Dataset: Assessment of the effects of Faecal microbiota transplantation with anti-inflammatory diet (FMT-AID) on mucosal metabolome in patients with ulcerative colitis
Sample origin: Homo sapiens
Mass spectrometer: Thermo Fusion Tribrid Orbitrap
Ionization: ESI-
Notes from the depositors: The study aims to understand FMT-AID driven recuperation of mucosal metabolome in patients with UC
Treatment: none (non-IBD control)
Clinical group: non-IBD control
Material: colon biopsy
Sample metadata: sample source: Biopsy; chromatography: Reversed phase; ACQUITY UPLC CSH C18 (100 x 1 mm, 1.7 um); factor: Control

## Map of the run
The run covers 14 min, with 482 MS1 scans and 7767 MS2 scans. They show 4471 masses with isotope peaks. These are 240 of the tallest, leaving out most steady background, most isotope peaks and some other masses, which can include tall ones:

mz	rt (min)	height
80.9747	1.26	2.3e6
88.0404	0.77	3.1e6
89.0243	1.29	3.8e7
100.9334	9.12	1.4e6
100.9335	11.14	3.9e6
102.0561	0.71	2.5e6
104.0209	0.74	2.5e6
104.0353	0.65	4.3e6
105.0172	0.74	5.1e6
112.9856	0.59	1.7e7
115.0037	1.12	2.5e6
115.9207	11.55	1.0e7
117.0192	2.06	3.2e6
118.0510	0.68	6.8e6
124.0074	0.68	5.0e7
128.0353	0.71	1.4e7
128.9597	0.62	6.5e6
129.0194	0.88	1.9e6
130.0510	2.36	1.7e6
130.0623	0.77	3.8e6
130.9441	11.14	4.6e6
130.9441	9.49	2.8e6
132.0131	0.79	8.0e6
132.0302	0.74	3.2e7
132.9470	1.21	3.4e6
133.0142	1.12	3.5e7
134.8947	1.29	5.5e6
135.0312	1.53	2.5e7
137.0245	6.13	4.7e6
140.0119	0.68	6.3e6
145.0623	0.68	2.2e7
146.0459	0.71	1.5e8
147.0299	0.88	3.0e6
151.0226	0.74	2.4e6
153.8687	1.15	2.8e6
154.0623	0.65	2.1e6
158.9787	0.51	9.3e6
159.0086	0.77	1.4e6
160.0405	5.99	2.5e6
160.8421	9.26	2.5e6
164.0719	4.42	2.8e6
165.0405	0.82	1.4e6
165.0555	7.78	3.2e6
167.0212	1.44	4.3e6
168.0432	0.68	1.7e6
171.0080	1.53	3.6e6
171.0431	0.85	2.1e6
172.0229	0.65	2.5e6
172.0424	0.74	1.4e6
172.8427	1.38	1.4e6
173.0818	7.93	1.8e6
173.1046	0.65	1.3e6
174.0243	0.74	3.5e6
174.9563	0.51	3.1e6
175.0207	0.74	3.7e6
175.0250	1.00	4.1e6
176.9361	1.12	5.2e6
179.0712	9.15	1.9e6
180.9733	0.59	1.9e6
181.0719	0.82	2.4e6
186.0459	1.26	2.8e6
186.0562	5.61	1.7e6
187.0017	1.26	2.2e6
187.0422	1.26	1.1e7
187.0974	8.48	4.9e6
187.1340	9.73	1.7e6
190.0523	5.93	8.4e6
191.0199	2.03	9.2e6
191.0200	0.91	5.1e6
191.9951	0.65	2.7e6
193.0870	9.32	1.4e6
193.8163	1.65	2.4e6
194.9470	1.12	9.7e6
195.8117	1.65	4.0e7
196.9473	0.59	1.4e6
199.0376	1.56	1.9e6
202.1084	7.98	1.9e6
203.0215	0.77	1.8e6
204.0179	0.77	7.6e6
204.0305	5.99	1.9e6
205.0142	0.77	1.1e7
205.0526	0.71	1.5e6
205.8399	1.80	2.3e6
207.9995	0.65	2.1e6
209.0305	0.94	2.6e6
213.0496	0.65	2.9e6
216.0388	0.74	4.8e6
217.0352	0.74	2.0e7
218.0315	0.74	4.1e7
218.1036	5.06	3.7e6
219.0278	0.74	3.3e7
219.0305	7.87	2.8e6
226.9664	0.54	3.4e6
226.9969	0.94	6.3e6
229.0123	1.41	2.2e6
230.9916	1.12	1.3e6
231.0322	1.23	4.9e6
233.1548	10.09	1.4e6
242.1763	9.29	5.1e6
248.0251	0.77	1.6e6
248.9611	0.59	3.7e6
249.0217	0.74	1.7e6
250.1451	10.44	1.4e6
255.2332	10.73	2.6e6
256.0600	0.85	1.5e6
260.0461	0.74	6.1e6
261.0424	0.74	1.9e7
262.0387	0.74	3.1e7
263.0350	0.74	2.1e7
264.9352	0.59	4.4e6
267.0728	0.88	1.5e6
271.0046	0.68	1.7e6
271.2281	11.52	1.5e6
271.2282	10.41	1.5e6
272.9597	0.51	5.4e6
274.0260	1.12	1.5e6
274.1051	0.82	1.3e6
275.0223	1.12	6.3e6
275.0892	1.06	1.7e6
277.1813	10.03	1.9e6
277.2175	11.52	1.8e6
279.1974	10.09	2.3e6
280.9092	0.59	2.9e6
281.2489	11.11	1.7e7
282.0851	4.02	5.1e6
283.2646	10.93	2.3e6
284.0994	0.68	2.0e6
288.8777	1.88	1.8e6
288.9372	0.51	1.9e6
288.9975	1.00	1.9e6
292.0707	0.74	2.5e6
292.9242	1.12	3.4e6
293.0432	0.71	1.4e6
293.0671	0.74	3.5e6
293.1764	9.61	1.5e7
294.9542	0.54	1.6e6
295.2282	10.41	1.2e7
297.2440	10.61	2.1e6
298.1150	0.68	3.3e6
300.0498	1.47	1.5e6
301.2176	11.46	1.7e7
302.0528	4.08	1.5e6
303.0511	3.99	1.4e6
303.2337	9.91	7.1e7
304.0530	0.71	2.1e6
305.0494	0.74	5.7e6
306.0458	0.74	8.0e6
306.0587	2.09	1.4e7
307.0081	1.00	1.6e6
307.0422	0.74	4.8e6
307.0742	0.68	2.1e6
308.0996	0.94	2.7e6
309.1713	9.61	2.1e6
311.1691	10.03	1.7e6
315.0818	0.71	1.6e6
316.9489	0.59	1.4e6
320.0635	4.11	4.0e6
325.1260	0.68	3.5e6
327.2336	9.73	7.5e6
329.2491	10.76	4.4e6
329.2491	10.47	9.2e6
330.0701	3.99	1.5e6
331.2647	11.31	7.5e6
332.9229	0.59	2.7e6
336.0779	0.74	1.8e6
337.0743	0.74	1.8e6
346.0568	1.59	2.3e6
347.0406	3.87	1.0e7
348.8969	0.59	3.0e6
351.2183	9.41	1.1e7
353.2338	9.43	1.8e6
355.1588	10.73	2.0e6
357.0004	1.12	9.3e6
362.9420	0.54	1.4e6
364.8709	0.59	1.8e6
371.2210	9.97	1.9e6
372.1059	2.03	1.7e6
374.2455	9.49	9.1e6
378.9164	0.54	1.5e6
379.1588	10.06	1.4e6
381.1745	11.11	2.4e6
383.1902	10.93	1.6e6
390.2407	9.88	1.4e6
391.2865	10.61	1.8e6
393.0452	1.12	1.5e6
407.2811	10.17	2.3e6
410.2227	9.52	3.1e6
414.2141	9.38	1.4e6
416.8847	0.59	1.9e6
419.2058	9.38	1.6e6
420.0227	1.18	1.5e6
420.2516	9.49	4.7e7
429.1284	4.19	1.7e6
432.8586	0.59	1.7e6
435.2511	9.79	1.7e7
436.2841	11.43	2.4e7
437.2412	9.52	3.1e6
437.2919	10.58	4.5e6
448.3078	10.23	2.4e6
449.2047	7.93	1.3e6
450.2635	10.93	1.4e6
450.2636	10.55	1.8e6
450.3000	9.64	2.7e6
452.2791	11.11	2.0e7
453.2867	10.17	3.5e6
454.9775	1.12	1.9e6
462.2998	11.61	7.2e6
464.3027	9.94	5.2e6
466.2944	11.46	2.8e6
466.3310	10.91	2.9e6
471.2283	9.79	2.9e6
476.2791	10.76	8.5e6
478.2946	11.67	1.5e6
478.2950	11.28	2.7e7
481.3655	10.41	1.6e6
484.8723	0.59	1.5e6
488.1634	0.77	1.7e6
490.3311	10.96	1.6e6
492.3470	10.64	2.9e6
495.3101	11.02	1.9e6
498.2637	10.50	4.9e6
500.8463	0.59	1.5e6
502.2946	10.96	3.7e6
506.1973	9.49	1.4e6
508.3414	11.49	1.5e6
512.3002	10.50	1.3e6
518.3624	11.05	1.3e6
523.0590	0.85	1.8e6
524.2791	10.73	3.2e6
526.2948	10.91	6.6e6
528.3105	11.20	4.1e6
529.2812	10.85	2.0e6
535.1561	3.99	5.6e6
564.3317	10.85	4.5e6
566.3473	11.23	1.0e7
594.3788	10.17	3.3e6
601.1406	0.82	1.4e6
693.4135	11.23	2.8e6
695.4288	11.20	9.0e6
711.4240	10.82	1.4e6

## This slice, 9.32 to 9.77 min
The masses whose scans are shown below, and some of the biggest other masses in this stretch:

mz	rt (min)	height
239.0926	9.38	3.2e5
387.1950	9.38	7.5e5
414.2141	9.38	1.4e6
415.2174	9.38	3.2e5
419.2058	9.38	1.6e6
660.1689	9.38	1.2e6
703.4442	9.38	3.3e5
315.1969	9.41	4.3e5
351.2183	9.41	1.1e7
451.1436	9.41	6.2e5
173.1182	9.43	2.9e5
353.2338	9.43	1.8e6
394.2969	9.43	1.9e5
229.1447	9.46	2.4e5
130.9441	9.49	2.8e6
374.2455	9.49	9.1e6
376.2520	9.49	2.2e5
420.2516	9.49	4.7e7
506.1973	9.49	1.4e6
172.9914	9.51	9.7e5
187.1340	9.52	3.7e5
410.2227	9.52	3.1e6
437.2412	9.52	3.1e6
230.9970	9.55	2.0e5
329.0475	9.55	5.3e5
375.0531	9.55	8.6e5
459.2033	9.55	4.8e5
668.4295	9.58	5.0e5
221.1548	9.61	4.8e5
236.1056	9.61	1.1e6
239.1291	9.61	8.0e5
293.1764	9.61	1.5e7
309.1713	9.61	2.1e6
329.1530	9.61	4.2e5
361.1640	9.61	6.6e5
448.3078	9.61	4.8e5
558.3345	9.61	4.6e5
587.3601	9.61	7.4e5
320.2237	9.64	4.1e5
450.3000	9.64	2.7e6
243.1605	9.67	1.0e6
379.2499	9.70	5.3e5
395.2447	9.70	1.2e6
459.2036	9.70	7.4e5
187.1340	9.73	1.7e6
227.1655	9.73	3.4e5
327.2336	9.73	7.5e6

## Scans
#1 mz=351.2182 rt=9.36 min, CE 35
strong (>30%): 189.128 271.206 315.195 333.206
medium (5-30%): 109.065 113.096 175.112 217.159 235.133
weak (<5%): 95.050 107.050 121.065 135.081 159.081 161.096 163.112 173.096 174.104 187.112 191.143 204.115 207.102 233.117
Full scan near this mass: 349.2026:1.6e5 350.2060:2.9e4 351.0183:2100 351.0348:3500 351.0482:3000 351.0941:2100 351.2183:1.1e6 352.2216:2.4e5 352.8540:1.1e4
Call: Putatively Prostaglandin E2 (C20H32O5, [M-H]-): CCCCCC(O)C=CC1C(O)CC(=O)C1CC=CCCCC(=O)O Alternative with the same formula: prostaglandin h2 (CCCCCC(O)C=CC1C2CC(OO2)C1CC=CCCCC(=O)O).
Peaks:
  m/z 95.050 C6H7O-
  m/z 107.050 C7H7O-
  m/z 109.065 C7H9O-
  m/z 113.096 C7H13O-
  m/z 121.065 C8H9O-
  m/z 135.081 C9H11O-
  m/z 159.081 C11H11O- loss of C9H20O4
  m/z 161.096 C11H13O- loss of C9H18O4
  m/z 163.112 C11H15O- loss of C9H16O4
  m/z 173.096 C12H13O- loss of C8H18O4
  m/z 175.112 C12H15O- loss of C8H16O4
  m/z 187.112 C13H15O- loss of C7H16O4
  m/z 189.128 C13H17O- loss of C7H14O4
  m/z 191.143 C13H19O- loss of C7H12O4
  m/z 207.102 C12H15O3- loss of C8H16O2
  m/z 217.159 C15H21O- loss of C5H10O4
  m/z 233.117 C14H17O3- loss of C6H14O2
  m/z 235.133 C14H19O3- loss of C6H12O2
  m/z 271.206 C19H27O- loss of CH4O4
  m/z 315.195 C20H27O3- loss of 2 H2O
  m/z 333.206 C20H29O4- loss of H2O

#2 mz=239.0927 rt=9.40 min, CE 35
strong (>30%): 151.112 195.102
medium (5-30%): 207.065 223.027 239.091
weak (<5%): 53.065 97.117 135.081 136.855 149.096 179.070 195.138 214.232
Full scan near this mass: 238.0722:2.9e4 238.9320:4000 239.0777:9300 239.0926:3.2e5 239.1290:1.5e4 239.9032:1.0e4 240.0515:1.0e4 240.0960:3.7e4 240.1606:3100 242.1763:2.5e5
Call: Ion formula C12H15O5-; adduct and structure open. Confidence 1.00.
Peaks:
  m/z 135.081 C9H11O- loss of C3H4O4
  m/z 149.096 C10H13O- loss of C2H2O4
  m/z 151.112 C10H15O- loss of C2O4
  m/z 195.102 C11H15O3- loss of CO2
  m/z 207.065 C11H11O4- loss of CH4O
  m/z 239.091 precursor

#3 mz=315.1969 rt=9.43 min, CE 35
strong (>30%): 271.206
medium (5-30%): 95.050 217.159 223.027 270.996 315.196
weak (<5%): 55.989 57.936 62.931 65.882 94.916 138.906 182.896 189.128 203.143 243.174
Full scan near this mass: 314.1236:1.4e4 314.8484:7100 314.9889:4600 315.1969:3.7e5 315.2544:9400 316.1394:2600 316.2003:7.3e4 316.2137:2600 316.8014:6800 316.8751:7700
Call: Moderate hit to 15-deoxy-PGJ2, CCCCCC=CC=C1C(=O)C=CC1CC=CCCCC(=O)O; C20H28O3 as [M-H]-. The formula is firmer than the structure. The spectrum does not separate it from CCCCC=CC=CC1=C(C=CCCCCC(=O)O)CCC1=O.
Peaks:
  m/z 95.050 C6H7O-
  m/z 189.128 C13H17O- loss of C7H10O2
  m/z 203.143 C14H19O- loss of C6H8O2
  m/z 217.159 C15H21O- loss of C5H6O2
  m/z 243.174 C17H23O- loss of C3H4O2
  m/z 271.206 C19H27O- loss of CO2
  m/z 315.196 precursor

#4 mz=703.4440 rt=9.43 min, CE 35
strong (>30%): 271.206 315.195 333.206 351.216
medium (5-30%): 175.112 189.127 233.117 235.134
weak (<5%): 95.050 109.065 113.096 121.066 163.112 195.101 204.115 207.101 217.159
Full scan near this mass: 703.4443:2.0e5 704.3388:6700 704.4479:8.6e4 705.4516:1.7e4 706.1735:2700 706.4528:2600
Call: Elutes with scan 1, and together they fit one molecule, C20H32O5, as [M-H]- there and [2M-H]- here. That would make the ion C40H63O10-.
Peaks:
  m/z 175.112 C12H15O-
  m/z 189.127 C13H17O-
  m/z 233.117 C14H17O3-
  m/z 271.206 C19H27O-
  m/z 315.195 C20H27O3-
  m/z 333.206 C20H29O4-
  m/z 351.216 C20H31O5-

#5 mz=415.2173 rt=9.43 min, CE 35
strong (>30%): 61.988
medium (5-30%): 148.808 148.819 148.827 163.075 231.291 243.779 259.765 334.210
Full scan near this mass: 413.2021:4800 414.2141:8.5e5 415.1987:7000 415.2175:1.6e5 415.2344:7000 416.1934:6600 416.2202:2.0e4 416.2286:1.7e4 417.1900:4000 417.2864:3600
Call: Tentative composition C20H32NO8-. What was isolated is the M+1 isotope of that ion. Confidence 0.88.

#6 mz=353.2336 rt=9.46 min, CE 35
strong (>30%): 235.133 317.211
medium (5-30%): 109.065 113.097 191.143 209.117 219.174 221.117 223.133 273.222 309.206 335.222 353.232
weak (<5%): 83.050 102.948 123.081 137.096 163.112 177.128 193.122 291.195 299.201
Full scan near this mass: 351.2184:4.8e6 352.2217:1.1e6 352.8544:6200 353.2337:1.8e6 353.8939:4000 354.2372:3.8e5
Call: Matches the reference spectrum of alprostadil. Formula C20H34O5, ion [M-H]-, structure C(=CC1C(O)CC(=O)C1CCCCCCC(=O)O)C(O)CCCCC. Could also be Prostaglandin H1 (CCCCCC(O)C=CC1C2CC(OO2)C1CCCCCCC(=O)O).
Peaks:
  m/z 109.065 C7H9O-
  m/z 113.097 C7H13O-
  m/z 123.081 C8H11O-
  m/z 137.096 C9H13O-
  m/z 163.112 C11H15O- loss of C9H18O4
  m/z 177.128 C12H17O- loss of C8H16O4
  m/z 191.143 C13H19O- loss of C7H14O4
  m/z 209.117 C12H17O3- loss of C8H16O2
  m/z 219.174 C15H23O- loss of C5H10O4
  m/z 221.117 C13H17O3- loss of C7H16O2
  m/z 223.133 C13H19O3- loss of C7H14O2
  m/z 235.133 C14H19O3- loss of C6H14O2
  m/z 273.222 C19H29O- loss of CH4O4
  m/z 317.211 C20H29O3- loss of 2 H2O
  m/z 335.222 C20H31O4- loss of H2O
  m/z 353.232 precursor

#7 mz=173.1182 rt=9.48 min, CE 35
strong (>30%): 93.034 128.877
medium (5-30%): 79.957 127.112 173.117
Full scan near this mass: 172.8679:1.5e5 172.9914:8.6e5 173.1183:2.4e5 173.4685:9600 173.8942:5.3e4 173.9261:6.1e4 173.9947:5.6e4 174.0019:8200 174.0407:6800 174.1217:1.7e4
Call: Ion formula C9H17O3-; adduct and structure open. Confidence 0.98.
Peaks:
  m/z 93.034 C6H5O-
  m/z 127.112 C8H15O- loss of CH2O2
  m/z 173.117 precursor

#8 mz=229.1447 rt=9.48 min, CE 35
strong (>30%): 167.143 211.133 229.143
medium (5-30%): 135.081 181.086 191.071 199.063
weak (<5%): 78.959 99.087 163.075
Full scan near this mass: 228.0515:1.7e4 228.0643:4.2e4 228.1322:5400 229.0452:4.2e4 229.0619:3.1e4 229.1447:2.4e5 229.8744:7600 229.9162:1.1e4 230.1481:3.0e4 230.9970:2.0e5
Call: Ion formula C12H21O4-; adduct and structure open. Confidence 1.00. Class: Fatty Acyls.
Peaks:
  m/z 135.081 C9H11O-
  m/z 163.075 C10H11O2-
  m/z 167.143 C11H19O- loss of CH2O3
  m/z 181.086 C10H13O3-
  m/z 211.133 C12H19O3- loss of H2O
  m/z 229.143 precursor

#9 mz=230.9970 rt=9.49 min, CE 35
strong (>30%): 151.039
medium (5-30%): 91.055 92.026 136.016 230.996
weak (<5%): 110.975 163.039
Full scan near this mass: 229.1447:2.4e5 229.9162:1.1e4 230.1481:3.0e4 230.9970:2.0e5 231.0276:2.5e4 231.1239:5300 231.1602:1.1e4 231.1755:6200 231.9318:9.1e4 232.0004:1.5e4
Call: Likely formula C8H8O6S ([M-H]-, ion C8H7O6S-). Confidence 1.00.
Chance of each structure for C8H8O6S [M-H]-:
  methyl-4-hydroxybenzoate O-sulfate, COC(=O)c1ccc(OS(=O)(=O)O)cc1, p=49%
  Vanillin-4-sulfate, COc1cc(C=O)ccc1OS(=O)(=O)O, p=4%
  COC(=O)c1cccc(OS(=O)(=O)O)c1 (in silico), p=3%
  other, p=44%
Peaks:
  m/z 91.055 C7H7- loss of CO6S
  m/z 92.026 C6H4O-•
  m/z 136.016 C7H4O3-•
  m/z 151.039 C8H7O3- loss of SO3
  m/z 230.996 precursor

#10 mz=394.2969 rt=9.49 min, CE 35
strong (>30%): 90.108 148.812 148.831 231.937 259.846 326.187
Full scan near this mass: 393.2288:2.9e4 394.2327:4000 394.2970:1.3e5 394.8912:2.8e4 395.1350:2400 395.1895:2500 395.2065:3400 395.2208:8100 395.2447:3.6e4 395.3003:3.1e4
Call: Tentative composition C23H40NO4-. Some main peaks are unassigned, so the spectrum may be mixed.

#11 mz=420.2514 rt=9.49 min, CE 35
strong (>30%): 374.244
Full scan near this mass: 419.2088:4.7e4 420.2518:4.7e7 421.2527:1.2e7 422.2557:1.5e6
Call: Ion formula C22H34N3O5-; adduct and structure open. This scan alone may not settle the call. Confidence 0.96.
Peaks:
  m/z 374.244 C21H32N3O3- loss of CH2O2

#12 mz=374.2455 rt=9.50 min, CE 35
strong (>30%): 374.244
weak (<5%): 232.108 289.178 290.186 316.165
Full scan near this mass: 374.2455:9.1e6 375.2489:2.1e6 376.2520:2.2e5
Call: Appears at about the same time as scan 11, and the two masses fit one molecule, C21H33N3O3, as [M+HCOO]- there and [M-H]- here. Tentatively CC(C)(C)C(=O)Nc1cc(NC(=O)C(C)(C)C)cc(NC(=O)C(C)(C)C)c1 or a related isomer (C21H33N3O3, [M-H]-). Confidence 0.51.
Chance of each structure for C21H33N3O3 [M-H]-:
  CC(C)(C)C(=O)Nc1cc(NC(=O)C(C)(C)C)cc(NC(=O)C(C)(C)C)c1, p=38%
  CC(C)(C)C(=O)Nc1ccc(NC(=O)C(C)(C)C)c(NC(=O)C(C)(C)C)c1, p=3%
  other, p=59%
Peaks:
  m/z 232.108 C12H14N3O2- loss of C9H18O
  m/z 289.178 C18H25O3- loss of C3H7N3
  m/z 290.186 C16H24N3O2- loss of C5H8O
  m/z 316.165 C17H22N3O3- loss of C4H10
  m/z 374.244 precursor

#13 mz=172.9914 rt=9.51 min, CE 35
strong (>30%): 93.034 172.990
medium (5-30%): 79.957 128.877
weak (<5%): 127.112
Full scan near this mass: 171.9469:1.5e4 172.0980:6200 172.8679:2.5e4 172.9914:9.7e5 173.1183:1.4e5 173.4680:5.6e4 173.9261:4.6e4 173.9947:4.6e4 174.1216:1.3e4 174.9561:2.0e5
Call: Likely formula C6H6O4S ([M-H]-, ion C6H5O4S-). Confidence 0.85.
Chance of each structure for C6H6O4S [M-H]-:
  O-phenolsulfonic acid, O=S(=O)(O)c1ccccc1O, p=16%
  Phenylsulfate, O=S(=O)(O)Oc1ccccc1, p=9%
  m-Phenolsulfonic acid, O=S(=O)(O)c1cccc(O)c1, p=8%
  Phenolsulfonic acid, O=S(=O)(O)c1ccc(O)cc1, p=5%
  other, p=62%
Peaks:
  m/z 93.034 C6H5O- loss of SO3
  m/z 172.990 precursor

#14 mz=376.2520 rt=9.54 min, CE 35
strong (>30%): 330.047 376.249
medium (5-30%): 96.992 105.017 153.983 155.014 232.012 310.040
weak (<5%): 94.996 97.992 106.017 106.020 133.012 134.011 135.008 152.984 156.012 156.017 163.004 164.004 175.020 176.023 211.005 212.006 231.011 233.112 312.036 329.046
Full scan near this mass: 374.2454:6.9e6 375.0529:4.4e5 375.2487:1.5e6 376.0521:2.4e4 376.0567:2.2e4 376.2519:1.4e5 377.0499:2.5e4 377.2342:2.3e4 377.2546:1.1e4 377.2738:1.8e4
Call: Tentative composition C21H32N3O3-. What was isolated is the M+2 isotope of that ion.

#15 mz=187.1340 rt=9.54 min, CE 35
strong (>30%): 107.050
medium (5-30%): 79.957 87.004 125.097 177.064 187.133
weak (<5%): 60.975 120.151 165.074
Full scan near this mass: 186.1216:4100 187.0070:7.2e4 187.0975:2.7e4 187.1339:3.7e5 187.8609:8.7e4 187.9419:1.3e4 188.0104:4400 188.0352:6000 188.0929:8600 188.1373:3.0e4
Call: Ion formula C10H19O3-; adduct and structure open. Confidence 0.99.
Peaks:
  m/z 107.050 C7H7O-
  m/z 125.097 C8H13O- loss of C2H6O2
  m/z 187.133 precursor

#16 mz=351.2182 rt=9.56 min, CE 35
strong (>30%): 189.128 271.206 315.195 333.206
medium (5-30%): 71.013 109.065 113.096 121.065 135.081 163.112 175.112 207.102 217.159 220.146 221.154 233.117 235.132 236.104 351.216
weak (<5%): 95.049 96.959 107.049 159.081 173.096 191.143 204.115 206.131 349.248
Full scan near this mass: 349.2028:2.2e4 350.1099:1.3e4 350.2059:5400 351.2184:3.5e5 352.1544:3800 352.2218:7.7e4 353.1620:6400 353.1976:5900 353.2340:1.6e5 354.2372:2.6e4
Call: Neutral formula C20H32O5 ([M-H]-); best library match Prostaglandin E2, SMILES CCCCCC(O)C=CC1C(O)CC(=O)C1CC=CCCCC(=O)O. The isomer prostaglandin h2 (CCCCCC(O)C=CC1C2CC(OO2)C1CC=CCCCC(=O)O) fits about as well.
Peaks:
  m/z 95.049 C6H7O-
  m/z 107.049 C7H7O-
  m/z 109.065 C7H9O-
  m/z 113.096 C7H13O-
  m/z 121.065 C8H9O-
  m/z 135.081 C9H11O-
  m/z 159.081 C11H11O- loss of C9H20O4
  m/z 163.112 C11H15O- loss of C9H16O4
  m/z 173.096 C12H13O- loss of C8H18O4
  m/z 175.112 C12H15O- loss of C8H16O4
  m/z 189.128 C13H17O- loss of C7H14O4
  m/z 191.143 C13H19O- loss of C7H12O4
  m/z 207.102 C12H15O3- loss of C8H16O2
  m/z 217.159 C15H21O- loss of C5H10O4
  m/z 233.117 C14H17O3- loss of C6H14O2
  m/z 235.132 C14H19O3- loss of C6H12O2
  m/z 271.206 C19H27O- loss of CH4O4
  m/z 315.195 C20H27O3- loss of 2 H2O
  m/z 333.206 C20H29O4- loss of H2O
  m/z 351.216 precursor

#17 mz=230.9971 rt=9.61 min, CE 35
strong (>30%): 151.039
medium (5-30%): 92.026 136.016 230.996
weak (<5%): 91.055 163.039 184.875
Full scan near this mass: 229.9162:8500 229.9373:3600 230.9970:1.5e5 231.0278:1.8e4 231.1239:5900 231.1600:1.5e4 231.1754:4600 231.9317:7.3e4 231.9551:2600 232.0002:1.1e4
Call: Likely formula C8H8O6S ([M-H]-, ion C8H7O6S-). Confidence 0.99.
Chance of each structure for C8H8O6S [M-H]-:
  methyl-4-hydroxybenzoate O-sulfate, COC(=O)c1ccc(OS(=O)(=O)O)cc1, p=49%
  Vanillin-4-sulfate, COc1cc(C=O)ccc1OS(=O)(=O)O, p=4%
  COC(=O)c1cccc(OS(=O)(=O)O)c1 (in silico), p=3%
  other, p=44%
Peaks:
  m/z 91.055 C7H7- loss of CO6S
  m/z 92.026 C6H4O-•
  m/z 136.016 C7H4O3-•
  m/z 151.039 C8H7O3- loss of SO3
  m/z 230.996 precursor

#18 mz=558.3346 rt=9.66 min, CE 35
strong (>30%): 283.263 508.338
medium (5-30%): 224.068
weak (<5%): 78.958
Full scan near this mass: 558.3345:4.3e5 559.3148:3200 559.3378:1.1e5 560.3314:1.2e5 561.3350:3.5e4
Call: Probably LPC 18:0, C26H54NO7P, as [M+Cl]-. Confidence 0.86.
Peaks:
  m/z 283.263 C18H35O2-

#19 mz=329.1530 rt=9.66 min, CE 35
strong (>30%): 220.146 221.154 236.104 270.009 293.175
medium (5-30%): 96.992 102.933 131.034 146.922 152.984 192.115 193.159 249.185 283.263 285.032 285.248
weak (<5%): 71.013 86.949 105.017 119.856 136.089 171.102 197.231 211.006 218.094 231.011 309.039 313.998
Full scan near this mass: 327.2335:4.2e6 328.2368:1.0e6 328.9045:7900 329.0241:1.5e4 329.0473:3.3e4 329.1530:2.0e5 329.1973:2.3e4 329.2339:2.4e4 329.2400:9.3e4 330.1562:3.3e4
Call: Tentative composition C17H26ClO4-. Confidence 0.71.
Peaks:
  m/z 71.013 C3H3O2-
  m/z 96.992 C4HO3-
  m/z 131.034 C5H7O4- loss of C12H19Cl
  m/z 171.102 C9H15O3- loss of C8H11ClO
  m/z 193.159 C13H21O- loss of C4H5ClO3
  m/z 220.146 C14H20O2-•
  m/z 221.154 C14H21O2- loss of C3H5ClO2
  m/z 249.185 C16H25O2- loss of CHClO2
  m/z 293.175 C17H25O4- loss of HCl

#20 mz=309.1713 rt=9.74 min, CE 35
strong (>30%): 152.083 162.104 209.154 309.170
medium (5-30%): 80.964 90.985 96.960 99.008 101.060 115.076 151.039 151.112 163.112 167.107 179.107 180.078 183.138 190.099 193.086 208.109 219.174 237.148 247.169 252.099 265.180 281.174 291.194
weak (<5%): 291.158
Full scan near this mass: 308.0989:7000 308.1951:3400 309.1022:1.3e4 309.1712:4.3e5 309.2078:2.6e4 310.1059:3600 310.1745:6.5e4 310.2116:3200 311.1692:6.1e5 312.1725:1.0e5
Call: Tentative composition C17H25O5-. Confidence 0.74.
Peaks:
  m/z 99.008 C4H3O3-
  m/z 101.060 C5H9O2-
  m/z 115.076 C6H11O2- loss of C11H14O3
  m/z 151.039 C8H7O3- loss of C9H18O2
  m/z 151.112 C10H15O- loss of C7H10O4
  m/z 152.083 C9H12O2-•
  m/z 162.104 C11H14O-•
  m/z 163.112 C11H15O- loss of C6H10O4
  m/z 167.107 C10H15O2- loss of C7H10O3
  m/z 179.107 C11H15O2- loss of C6H10O3
  m/z 180.078 C10H12O3-•
  m/z 183.138 C11H19O2- loss of C6H6O3
  m/z 190.099 C12H14O2-•
  m/z 193.086 C11H13O3- loss of C6H12O2
  m/z 208.109 C12H16O3-•
  m/z 209.154 C13H21O2- loss of C4H4O3
  m/z 219.174 C15H23O- loss of C2H2O4
  m/z 237.148 C14H21O3- loss of C3H4O2
  m/z 247.169 C16H23O2- loss of CH2O3
  m/z 252.099 C13H16O5-•
  m/z 265.180 C16H25O3- loss of CO2
  m/z 281.174 C16H25O4- loss of CO
  m/z 291.158 C17H23O4- loss of H2O
  m/z 309.170 precursor

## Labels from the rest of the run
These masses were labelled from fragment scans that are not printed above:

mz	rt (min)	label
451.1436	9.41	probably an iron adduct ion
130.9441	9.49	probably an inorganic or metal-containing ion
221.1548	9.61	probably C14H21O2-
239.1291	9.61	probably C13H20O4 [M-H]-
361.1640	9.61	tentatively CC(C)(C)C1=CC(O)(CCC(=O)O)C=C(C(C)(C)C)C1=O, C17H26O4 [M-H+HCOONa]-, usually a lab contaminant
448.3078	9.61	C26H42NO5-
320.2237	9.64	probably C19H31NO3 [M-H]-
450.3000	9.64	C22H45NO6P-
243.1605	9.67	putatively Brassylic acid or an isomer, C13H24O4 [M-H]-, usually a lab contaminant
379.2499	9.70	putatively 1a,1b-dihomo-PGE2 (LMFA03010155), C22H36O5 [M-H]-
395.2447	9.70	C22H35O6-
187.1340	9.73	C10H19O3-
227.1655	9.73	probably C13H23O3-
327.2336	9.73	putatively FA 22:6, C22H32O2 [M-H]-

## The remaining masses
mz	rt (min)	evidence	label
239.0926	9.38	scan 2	C12H15O5-
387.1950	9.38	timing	probably [M+Cl]- of the molecule that gives 351.2183 (putatively Prostaglandin E2 or an isomer)
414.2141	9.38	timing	probably [M+NO3]- of the molecule that gives 351.2183 (putatively Prostaglandin E2 or an isomer)
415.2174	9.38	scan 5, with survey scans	probably an isotope peak of 414.2141
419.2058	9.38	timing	probably [M-H+HCOONa]- of the molecule that gives 351.2183 (putatively Prostaglandin E2 or an isomer)
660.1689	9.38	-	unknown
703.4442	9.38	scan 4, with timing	probably [2M-H]- of the molecule that gives 351.2183 (putatively Prostaglandin E2 or an isomer)
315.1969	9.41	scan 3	tentatively 15-deoxy-PGJ2 or an isomer, C20H28O3 [M-H]-
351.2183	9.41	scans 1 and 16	putatively Prostaglandin E2 or an isomer, C20H32O5 [M-H]-
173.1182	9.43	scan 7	C9H17O3-
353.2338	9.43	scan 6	putatively alprostadil or an isomer, C20H34O5 [M-H]-
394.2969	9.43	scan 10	tentatively C23H40NO4- (the spectrum may be mixed)
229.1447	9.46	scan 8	C12H21O4-
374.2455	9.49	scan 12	tentatively CC(C)(C)C(=O)Nc1cc(NC(=O)C(C)(C)C)cc(NC(=O)C(C)(C)C)c1 or an isomer, C21H33N3O3 [M-H]-, usually a lab contaminant
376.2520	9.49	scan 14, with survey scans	probably an isotope peak of 374.2455
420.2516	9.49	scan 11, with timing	probably [M+HCOO]- of the molecule that gives 374.2455 (C21H33N3O3), usually a lab contaminant
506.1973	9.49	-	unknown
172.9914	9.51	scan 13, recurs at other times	probably C6H6O4S [M-H]- (perhaps background, or a peak's tail)
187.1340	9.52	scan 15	C10H19O3-
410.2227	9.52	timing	probably [M+Cl]- of the molecule that gives 374.2455 (C21H33N3O3), usually a lab contaminant
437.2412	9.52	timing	probably [M+NO3]- of the molecule that gives 374.2455 (C21H33N3O3), usually a lab contaminant
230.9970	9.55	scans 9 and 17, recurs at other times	probably C8H8O6S [M-H]- (perhaps background, or a peak's tail)
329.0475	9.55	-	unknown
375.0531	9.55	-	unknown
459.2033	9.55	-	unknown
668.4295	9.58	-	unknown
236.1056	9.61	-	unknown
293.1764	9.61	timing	probably [M-H]- of the molecule that gives 361.1640 (tentatively CC(C)(C)C1=CC(O)(CCC(=O)O)C=C(C(C)(C)C)C1=O), usually a lab contaminant
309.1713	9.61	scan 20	tentatively C17H25O5-
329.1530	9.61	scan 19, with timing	probably [M+Cl]- of the molecule that gives 361.1640 (tentatively CC(C)(C)C1=CC(O)(CCC(=O)O)C=C(C(C)(C)C)C1=O), usually a lab contaminant
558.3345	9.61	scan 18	likely LPC 18:0, C26H54NO7P [M+Cl]-
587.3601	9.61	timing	probably [2M-H]- of the molecule that gives 361.1640 (tentatively CC(C)(C)C1=CC(O)(CCC(=O)O)C=C(C(C)(C)C)C1=O), usually a lab contaminant
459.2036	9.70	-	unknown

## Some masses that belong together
- At 9.41 min, 5 masses probably come from one molecule, putatively Prostaglandin E2 or an isomer (C20H32O5): 351.2183 [M-H]-, 387.1950 [M+Cl]-, 414.2141 [M+NO3]-, 419.2058 [M-H+HCOONa]- and 703.4442 [2M-H]-.
- At 9.49 min, 4 masses probably come from one molecule, tentatively CC(C)(C)C(=O)Nc1cc(NC(=O)C(C)(C)C)cc(NC(=O)C(C)(C)C)c1 or an isomer (C21H33N3O3), usually a lab contaminant: 374.2455 [M-H]-, 420.2516 [M+HCOO]-, 410.2227 [M+Cl]- and 437.2412 [M+NO3]-.
- At 9.61 min, 4 masses probably come from one molecule, tentatively CC(C)(C)C1=CC(O)(CCC(=O)O)C=C(C(C)(C)C)C1=O (C17H26O4), usually a lab contaminant: 361.1640 [M-H+HCOONa]-, 293.1764 [M-H]-, 329.1530 [M+Cl]- and 587.3601 [2M-H]-.